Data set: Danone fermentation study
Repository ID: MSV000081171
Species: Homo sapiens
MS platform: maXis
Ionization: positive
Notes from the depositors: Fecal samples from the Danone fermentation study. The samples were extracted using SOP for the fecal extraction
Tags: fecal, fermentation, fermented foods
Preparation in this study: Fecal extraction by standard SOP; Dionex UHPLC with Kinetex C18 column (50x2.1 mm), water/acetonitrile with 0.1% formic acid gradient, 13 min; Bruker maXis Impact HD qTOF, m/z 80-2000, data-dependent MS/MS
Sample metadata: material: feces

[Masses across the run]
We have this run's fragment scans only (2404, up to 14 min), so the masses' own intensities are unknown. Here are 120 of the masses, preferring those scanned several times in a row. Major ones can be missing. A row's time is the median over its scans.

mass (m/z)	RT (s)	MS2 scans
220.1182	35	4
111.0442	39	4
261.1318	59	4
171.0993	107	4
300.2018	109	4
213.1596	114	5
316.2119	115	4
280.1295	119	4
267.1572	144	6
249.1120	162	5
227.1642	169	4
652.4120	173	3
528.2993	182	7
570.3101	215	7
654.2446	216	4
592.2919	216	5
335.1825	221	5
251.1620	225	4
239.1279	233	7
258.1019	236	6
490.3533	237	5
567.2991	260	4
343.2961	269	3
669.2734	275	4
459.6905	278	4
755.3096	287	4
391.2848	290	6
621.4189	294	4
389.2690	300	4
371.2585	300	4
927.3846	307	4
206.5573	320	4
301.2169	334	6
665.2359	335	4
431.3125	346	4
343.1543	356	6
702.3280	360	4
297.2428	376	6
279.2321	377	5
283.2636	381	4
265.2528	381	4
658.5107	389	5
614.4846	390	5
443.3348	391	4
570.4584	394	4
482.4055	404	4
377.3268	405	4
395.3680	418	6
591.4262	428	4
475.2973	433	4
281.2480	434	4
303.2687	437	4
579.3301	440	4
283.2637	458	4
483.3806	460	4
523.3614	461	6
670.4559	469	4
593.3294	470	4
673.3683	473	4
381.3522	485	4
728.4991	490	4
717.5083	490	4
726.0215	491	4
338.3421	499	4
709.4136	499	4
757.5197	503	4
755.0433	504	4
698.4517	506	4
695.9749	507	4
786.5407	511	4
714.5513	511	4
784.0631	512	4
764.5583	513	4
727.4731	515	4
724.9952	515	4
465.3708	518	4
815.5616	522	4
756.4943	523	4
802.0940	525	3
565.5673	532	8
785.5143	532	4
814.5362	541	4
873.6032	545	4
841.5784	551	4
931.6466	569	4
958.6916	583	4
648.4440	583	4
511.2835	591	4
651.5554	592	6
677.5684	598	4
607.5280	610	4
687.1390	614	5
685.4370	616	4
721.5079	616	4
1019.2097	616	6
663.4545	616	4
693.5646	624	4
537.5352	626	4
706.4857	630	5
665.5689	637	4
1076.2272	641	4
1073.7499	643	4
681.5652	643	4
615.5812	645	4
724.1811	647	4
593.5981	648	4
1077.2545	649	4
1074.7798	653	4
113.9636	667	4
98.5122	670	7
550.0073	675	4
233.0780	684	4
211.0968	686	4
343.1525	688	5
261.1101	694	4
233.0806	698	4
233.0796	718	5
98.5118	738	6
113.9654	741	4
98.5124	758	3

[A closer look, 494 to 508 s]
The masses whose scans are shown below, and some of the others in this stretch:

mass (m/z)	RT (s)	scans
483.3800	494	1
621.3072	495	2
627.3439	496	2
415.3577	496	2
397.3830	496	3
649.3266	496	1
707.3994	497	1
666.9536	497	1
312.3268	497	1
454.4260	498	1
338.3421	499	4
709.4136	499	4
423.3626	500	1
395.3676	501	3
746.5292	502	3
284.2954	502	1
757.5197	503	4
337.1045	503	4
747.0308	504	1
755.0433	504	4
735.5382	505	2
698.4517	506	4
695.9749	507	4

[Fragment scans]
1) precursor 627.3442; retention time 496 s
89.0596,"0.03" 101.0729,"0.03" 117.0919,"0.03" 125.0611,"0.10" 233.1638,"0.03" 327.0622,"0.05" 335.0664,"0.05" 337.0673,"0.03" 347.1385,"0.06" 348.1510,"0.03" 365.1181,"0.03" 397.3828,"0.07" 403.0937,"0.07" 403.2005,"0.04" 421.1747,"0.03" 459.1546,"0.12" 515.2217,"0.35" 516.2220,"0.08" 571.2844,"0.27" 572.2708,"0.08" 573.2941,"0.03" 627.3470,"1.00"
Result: Ion formula probably C36H52O7P+. A better scan would help confirm this.

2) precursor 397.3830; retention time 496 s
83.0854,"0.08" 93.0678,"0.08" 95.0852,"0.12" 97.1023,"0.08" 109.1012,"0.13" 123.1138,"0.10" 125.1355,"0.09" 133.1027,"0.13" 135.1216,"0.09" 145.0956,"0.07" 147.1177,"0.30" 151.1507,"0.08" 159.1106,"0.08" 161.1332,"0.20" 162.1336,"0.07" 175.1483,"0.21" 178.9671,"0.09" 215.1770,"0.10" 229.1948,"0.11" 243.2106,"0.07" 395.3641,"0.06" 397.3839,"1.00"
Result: Composition C29H49+; not identified further.

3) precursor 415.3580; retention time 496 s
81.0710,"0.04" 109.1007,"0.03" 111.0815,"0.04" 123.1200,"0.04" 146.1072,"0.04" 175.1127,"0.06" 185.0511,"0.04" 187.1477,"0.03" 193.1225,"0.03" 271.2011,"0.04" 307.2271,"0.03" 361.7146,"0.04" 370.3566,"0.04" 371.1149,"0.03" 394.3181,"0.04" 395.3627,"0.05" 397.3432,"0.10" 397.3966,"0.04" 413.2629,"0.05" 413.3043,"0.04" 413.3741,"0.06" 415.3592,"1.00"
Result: Composition C28H47O2+; not identified further. A better scan would help confirm this.

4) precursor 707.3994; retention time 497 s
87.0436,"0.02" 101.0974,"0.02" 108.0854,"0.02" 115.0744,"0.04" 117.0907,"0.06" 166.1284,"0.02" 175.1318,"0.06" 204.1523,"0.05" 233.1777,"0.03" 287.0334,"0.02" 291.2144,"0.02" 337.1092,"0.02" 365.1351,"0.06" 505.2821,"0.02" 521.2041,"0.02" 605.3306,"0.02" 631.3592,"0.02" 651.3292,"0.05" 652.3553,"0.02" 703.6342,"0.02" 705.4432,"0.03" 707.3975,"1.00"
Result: By mass alone: 117.0907 C6H13O2+, 87.0436 C4H7O2+.

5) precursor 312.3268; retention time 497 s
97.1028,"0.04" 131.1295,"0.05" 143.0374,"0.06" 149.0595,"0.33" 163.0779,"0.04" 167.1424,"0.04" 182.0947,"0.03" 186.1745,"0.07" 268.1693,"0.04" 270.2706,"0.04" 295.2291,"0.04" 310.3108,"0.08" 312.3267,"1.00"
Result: Ion formula probably C20H42NO+. A better scan would help confirm this.

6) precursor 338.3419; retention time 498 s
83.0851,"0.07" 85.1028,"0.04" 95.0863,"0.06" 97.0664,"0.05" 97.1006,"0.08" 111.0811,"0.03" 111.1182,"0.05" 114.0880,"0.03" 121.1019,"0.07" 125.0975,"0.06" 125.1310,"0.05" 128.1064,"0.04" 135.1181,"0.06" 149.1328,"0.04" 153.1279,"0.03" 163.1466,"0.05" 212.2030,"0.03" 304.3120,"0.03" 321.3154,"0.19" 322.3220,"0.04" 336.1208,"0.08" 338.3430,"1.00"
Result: Likely the lipid FA 22:1 amide (C22H43NO, [M+H]+). Estimated probability 0.75.
Assigned peaks:
- m/z 338.3430 precursor
- m/z 321.3154 C22H41O+ (NH3 lost)
- m/z 153.1279 C10H17O+
- m/z 149.1328 C11H17+
- m/z 128.1064 C7H14NO+
- m/z 121.1019 C9H13+
- m/z 111.0811 C7H11O+
- m/z 97.1006 C7H13+
- m/z 95.0863 C7H11+
- m/z 83.0851 C6H11+

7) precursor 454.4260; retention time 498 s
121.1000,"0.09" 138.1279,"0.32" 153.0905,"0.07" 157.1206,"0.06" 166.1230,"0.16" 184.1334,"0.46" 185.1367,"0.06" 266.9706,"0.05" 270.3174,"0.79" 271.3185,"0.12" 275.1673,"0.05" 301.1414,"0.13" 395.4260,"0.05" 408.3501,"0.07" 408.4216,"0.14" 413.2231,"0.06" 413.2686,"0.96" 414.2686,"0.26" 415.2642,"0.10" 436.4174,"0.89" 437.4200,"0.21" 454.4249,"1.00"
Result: Ion C28H56NO3+, likely [M+H]+ of C28H55NO3; structure open.

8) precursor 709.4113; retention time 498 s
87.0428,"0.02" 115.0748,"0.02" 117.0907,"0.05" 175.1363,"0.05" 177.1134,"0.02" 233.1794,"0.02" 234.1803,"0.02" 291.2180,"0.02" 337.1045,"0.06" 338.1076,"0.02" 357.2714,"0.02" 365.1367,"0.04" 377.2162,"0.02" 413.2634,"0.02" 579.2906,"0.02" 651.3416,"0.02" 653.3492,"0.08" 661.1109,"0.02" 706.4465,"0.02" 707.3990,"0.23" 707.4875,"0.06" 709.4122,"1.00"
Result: Losses from the precursor: C4H8 to 653.3492. By mass alone: 117.0907 C6H13O2+.

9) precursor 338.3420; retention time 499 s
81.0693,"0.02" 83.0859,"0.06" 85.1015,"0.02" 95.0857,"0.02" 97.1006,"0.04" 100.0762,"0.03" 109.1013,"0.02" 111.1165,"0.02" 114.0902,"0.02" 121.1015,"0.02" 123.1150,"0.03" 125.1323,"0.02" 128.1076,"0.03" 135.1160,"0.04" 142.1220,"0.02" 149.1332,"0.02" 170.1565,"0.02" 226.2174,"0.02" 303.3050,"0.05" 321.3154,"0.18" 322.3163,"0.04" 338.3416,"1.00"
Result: A weak lead: FA 22:1 amide, C22H43NO, [M+H]+. Estimated probability 0.50.
Assigned peaks:
- m/z 338.3416 precursor
- m/z 321.3154 C22H41O+ (NH3 lost)
- m/z 303.3050 C22H39+ (H2O + NH3 lost)
- m/z 226.2174 C14H28NO+
- m/z 149.1332 C11H17+
- m/z 142.1220 C8H16NO+
- m/z 135.1160 C10H15+
- m/z 128.1076 C7H14NO+
- m/z 125.1323 C9H17+
- m/z 121.1015 C9H13+
- m/z 111.1165 C8H15+
- m/z 109.1013 C8H13+
- m/z 100.0762 C5H10NO+
- m/z 97.1006 C7H13+
- m/z 95.0857 C7H11+
- m/z 85.1015 C6H13+
- m/z 83.0859 C6H11+
- m/z 81.0693 C6H9+

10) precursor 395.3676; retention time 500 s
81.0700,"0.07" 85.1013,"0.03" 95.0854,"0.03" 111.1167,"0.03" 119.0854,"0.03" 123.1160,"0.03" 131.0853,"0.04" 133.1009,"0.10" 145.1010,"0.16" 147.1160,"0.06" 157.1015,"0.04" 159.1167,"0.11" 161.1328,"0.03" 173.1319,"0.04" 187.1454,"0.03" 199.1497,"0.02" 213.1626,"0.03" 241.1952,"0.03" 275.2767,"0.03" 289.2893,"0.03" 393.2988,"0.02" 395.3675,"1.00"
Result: Ion formula probably C29H47+. Estimated probability 0.88. Likely class: Steroids and steroid derivatives.
Chance of each structure:
- Ikshusterol, CCC(CCC(C)C1CCC2C3C(O)C=C4CC(O)CCC4(C)C3CCC12C)C(C)C as [M+H-2H2O]+: 19%
- Stigmast-4-ene-3,6-diol, CCC(CCC(C)C1CCC2C3CC(O)C4=CC(O)CCC4(C)C3CCC12C)C(C)C as [M+H-2H2O]+: 4%
- CCC(CCC(C)C1CCC2C3C=CC4=CC=CCC4(C)C3CCC12C)C(C)C as [M+H]+: 4%
- other: 73%
Assigned peaks:
- m/z 395.3675 precursor
- m/z 289.2893 C21H37+
- m/z 241.1952 C18H25+
- m/z 173.1319 C13H17+
- m/z 161.1328 C12H17+
- m/z 159.1167 C12H15+
- m/z 157.1015 C12H13+
- m/z 147.1160 C11H15+
- m/z 145.1010 C11H13+
- m/z 133.1009 C10H13+
- m/z 131.0853 C10H11+
- m/z 123.1160 C9H15+
- m/z 119.0854 C9H11+
- m/z 111.1167 C8H15+
- m/z 95.0854 C7H11+
- m/z 85.1013 C6H13+
- m/z 81.0700 C6H9+

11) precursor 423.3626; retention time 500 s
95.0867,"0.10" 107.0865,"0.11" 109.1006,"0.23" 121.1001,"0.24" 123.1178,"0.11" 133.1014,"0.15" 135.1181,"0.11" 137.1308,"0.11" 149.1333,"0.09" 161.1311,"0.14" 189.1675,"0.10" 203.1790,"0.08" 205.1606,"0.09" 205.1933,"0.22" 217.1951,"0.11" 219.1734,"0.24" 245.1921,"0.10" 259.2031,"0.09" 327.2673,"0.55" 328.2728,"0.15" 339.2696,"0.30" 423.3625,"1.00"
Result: Ion C30H47O+, likely [M+H]+ of C30H46O; structure open.

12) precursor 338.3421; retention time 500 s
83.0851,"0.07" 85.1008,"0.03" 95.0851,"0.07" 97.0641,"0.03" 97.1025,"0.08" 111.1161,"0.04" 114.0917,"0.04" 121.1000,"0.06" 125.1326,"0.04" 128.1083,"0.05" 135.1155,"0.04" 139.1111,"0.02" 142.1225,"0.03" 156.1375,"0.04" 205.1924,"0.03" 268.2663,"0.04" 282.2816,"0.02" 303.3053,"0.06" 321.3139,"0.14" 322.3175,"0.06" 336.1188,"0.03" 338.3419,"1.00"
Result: Composition C22H44NO+; not identified further.

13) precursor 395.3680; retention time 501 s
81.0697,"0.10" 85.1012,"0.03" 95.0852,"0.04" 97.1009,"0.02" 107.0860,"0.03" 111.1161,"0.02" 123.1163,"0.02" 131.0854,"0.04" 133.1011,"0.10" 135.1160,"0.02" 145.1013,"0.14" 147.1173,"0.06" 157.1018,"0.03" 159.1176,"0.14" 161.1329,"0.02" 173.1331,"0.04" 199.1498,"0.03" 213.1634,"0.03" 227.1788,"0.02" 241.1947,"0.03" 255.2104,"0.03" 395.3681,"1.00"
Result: Ion formula probably C29H47+. Estimated probability 0.88. Likely class: Steroids and steroid derivatives.
Chance of each structure:
- Ikshusterol, CCC(CCC(C)C1CCC2C3C(O)C=C4CC(O)CCC4(C)C3CCC12C)C(C)C as [M+H-2H2O]+: 19%
- Stigmast-4-ene-3,6-diol, CCC(CCC(C)C1CCC2C3CC(O)C4=CC(O)CCC4(C)C3CCC12C)C(C)C as [M+H-2H2O]+: 4%
- CCC(CCC(C)C1CCC2C3C=CC4=CC=CCC4(C)C3CCC12C)C(C)C as [M+H]+: 4%
- other: 73%
Assigned peaks:
- m/z 395.3681 precursor
- m/z 255.2104 C19H27+
- m/z 241.1947 C18H25+
- m/z 227.1788 C17H23+
- m/z 213.1634 C16H21+
- m/z 173.1331 C13H17+
- m/z 161.1329 C12H17+
- m/z 159.1176 C12H15+
- m/z 157.1018 C12H13+
- m/z 147.1173 C11H15+
- m/z 145.1013 C11H13+
- m/z 135.1160 C10H15+
- m/z 133.1011 C10H13+
- m/z 131.0854 C10H11+
- m/z 123.1163 C9H15+
- m/z 111.1161 C8H15+
- m/z 107.0860 C8H11+
- m/z 97.1009 C7H13+
- m/z 95.0852 C7H11+
- m/z 85.1012 C6H13+
- m/z 81.0697 C6H9+

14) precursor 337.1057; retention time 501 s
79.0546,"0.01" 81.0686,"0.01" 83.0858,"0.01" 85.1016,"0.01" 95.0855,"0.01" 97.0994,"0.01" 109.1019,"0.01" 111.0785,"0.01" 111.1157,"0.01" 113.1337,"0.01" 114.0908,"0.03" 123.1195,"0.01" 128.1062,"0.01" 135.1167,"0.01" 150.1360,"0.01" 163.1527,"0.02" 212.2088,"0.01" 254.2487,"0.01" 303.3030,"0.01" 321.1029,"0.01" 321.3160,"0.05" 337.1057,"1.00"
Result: Ion formula probably C18H18NaO5+. A better scan would help confirm this.

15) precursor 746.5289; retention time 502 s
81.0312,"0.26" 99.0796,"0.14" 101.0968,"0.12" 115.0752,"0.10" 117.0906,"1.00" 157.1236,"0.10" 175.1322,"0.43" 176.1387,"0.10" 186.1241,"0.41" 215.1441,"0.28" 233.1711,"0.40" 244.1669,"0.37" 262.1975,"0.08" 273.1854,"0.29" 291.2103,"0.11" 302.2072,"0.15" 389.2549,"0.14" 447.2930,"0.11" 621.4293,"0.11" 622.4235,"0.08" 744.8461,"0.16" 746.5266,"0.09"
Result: By mass alone: 117.0906 C6H13O2+, 115.0752 C6H11O2+.

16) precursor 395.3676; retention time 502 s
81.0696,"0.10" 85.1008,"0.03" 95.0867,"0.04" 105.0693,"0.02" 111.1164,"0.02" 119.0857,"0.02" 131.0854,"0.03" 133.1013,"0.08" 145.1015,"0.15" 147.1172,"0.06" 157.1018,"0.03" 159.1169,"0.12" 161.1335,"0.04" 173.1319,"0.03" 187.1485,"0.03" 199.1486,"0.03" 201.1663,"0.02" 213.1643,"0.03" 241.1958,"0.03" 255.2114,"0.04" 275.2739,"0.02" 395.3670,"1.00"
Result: Ion formula probably C29H47+. Estimated probability 0.88. Likely class: Steroids and steroid derivatives.
Chance of each structure:
- Ikshusterol, CCC(CCC(C)C1CCC2C3C(O)C=C4CC(O)CCC4(C)C3CCC12C)C(C)C as [M+H-2H2O]+: 19%
- Stigmast-4-ene-3,6-diol, CCC(CCC(C)C1CCC2C3CC(O)C4=CC(O)CCC4(C)C3CCC12C)C(C)C as [M+H-2H2O]+: 4%
- CCC(CCC(C)C1CCC2C3C=CC4=CC=CCC4(C)C3CCC12C)C(C)C as [M+H]+: 4%
- other: 73%
Assigned peaks:
- m/z 395.3670 precursor
- m/z 275.2739 C20H35+
- m/z 255.2114 C19H27+
- m/z 241.1958 C18H25+
- m/z 213.1643 C16H21+
- m/z 199.1486 C15H19+
- m/z 187.1485 C14H19+
- m/z 173.1319 C13H17+
- m/z 159.1169 C12H15+
- m/z 157.1018 C12H13+
- m/z 147.1172 C11H15+
- m/z 145.1015 C11H13+
- m/z 133.1013 C10H13+
- m/z 131.0854 C10H11+
- m/z 119.0857 C9H11+
- m/z 111.1164 C8H15+
- m/z 105.0693 C8H9+
- m/z 85.1008 C6H13+
- m/z 81.0696 C6H9+

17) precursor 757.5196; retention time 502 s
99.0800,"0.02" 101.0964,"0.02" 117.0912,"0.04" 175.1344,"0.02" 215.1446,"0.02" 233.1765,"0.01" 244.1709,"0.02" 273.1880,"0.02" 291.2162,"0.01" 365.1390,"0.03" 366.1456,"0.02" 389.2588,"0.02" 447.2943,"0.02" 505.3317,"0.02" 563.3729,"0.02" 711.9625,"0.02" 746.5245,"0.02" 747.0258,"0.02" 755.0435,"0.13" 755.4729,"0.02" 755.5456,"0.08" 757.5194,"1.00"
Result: By mass alone: 117.0912 C6H13O2+, 101.0964 C6H13O+, 99.0800 C6H11O+.

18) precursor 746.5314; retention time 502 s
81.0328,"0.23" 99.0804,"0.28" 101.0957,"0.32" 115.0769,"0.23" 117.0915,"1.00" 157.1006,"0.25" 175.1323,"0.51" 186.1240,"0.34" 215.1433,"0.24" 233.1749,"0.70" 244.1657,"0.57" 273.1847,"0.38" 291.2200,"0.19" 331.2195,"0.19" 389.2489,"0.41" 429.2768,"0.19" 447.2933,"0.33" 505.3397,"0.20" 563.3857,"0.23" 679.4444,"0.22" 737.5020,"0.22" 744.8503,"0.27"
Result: By mass alone: 157.1006 C12H13+, 101.0957 C6H13O+, 99.0804 C6H11O+.

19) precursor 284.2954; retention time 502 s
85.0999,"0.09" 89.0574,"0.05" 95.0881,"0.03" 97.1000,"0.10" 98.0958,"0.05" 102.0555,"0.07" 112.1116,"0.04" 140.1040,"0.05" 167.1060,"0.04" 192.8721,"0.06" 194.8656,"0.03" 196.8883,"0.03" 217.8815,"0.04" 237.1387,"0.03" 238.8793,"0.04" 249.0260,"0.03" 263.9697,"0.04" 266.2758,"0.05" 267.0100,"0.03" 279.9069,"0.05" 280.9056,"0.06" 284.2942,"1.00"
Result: Ion formula probably C18H38NO+. A better scan would help confirm this.

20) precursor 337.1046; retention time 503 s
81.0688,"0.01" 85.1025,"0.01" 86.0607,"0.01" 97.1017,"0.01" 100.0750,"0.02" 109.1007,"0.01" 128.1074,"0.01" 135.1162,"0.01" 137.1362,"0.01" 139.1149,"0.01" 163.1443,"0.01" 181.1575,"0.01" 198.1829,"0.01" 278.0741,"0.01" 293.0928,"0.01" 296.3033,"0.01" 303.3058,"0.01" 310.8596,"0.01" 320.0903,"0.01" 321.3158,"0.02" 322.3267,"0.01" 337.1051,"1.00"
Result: Ion formula probably C18H18NaO5+. A better scan would help confirm this.

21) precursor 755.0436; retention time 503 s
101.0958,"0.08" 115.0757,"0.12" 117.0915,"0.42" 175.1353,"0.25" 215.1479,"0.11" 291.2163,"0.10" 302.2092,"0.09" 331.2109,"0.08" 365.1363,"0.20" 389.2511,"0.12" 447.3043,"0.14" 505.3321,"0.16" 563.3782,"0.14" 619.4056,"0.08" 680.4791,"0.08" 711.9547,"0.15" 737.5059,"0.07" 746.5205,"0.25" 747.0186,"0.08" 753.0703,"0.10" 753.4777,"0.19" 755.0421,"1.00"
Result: By mass alone: 115.0757 C6H11O2+, 101.0958 C6H13O+.

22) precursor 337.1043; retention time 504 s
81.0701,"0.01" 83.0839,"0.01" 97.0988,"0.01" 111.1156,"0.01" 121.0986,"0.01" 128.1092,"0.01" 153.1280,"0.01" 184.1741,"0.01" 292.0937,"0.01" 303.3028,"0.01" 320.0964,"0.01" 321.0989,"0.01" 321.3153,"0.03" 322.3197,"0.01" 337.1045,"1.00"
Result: Ion formula probably C18H18NaO5+. A better scan would help confirm this.

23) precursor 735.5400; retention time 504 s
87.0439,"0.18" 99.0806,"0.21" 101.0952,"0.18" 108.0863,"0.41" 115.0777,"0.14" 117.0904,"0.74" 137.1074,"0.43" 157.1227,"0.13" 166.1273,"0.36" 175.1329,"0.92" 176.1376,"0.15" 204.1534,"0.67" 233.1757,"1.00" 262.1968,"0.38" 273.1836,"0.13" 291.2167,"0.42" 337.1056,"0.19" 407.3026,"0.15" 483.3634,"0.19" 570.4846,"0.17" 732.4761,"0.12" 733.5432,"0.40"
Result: By mass alone: 157.1227 C9H17O2+, 137.1074 C8H13N2+, 99.0806 C6H11O+, 87.0439 C4H7O2+.

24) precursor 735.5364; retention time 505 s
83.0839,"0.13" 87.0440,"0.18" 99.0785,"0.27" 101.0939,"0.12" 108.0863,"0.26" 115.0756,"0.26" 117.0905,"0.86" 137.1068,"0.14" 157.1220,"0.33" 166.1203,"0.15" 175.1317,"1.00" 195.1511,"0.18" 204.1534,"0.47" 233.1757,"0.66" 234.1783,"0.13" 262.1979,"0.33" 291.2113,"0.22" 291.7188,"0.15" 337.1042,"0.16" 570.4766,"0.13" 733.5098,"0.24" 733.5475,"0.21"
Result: By mass alone: 157.1220 C9H17O2+, 137.1068 C8H13N2+, 117.0905 C6H13O2+, 115.0756 C6H11O2+, 87.0440 C4H7O2+.

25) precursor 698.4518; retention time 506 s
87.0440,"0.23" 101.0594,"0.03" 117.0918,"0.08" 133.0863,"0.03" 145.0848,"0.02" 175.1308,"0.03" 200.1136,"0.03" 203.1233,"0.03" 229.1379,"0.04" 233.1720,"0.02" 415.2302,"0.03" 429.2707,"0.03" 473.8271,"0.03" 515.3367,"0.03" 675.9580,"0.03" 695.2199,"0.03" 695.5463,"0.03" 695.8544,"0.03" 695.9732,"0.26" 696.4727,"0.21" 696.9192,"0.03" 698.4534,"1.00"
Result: By mass alone: 133.0863 C6H13O3+, 101.0594 C5H9O2+, 87.0440 C4H7O2+.

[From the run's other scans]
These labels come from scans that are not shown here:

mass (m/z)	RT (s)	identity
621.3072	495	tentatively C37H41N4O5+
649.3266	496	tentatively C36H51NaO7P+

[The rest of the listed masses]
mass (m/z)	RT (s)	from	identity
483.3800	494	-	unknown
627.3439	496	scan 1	tentatively C36H52O7P+
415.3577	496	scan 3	probably C28H47O2+
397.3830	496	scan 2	probably C29H49+
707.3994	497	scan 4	unknown
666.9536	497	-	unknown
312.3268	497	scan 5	tentatively C20H42NO+
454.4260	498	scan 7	probably C28H55NO3 [M+H]+
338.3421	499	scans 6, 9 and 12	likely FA 22:1 amide, C22H43NO [M+H]+, usually a lab contaminant
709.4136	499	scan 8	unknown
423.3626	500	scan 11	probably C30H46O [M+H]+
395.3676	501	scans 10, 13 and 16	tentatively C29H47+
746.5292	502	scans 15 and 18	unknown
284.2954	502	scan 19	tentatively C18H38NO+
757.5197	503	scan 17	unknown
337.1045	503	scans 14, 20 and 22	tentatively C18H18NaO5+
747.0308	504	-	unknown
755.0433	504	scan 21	unknown
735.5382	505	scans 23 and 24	unknown
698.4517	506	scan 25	unknown
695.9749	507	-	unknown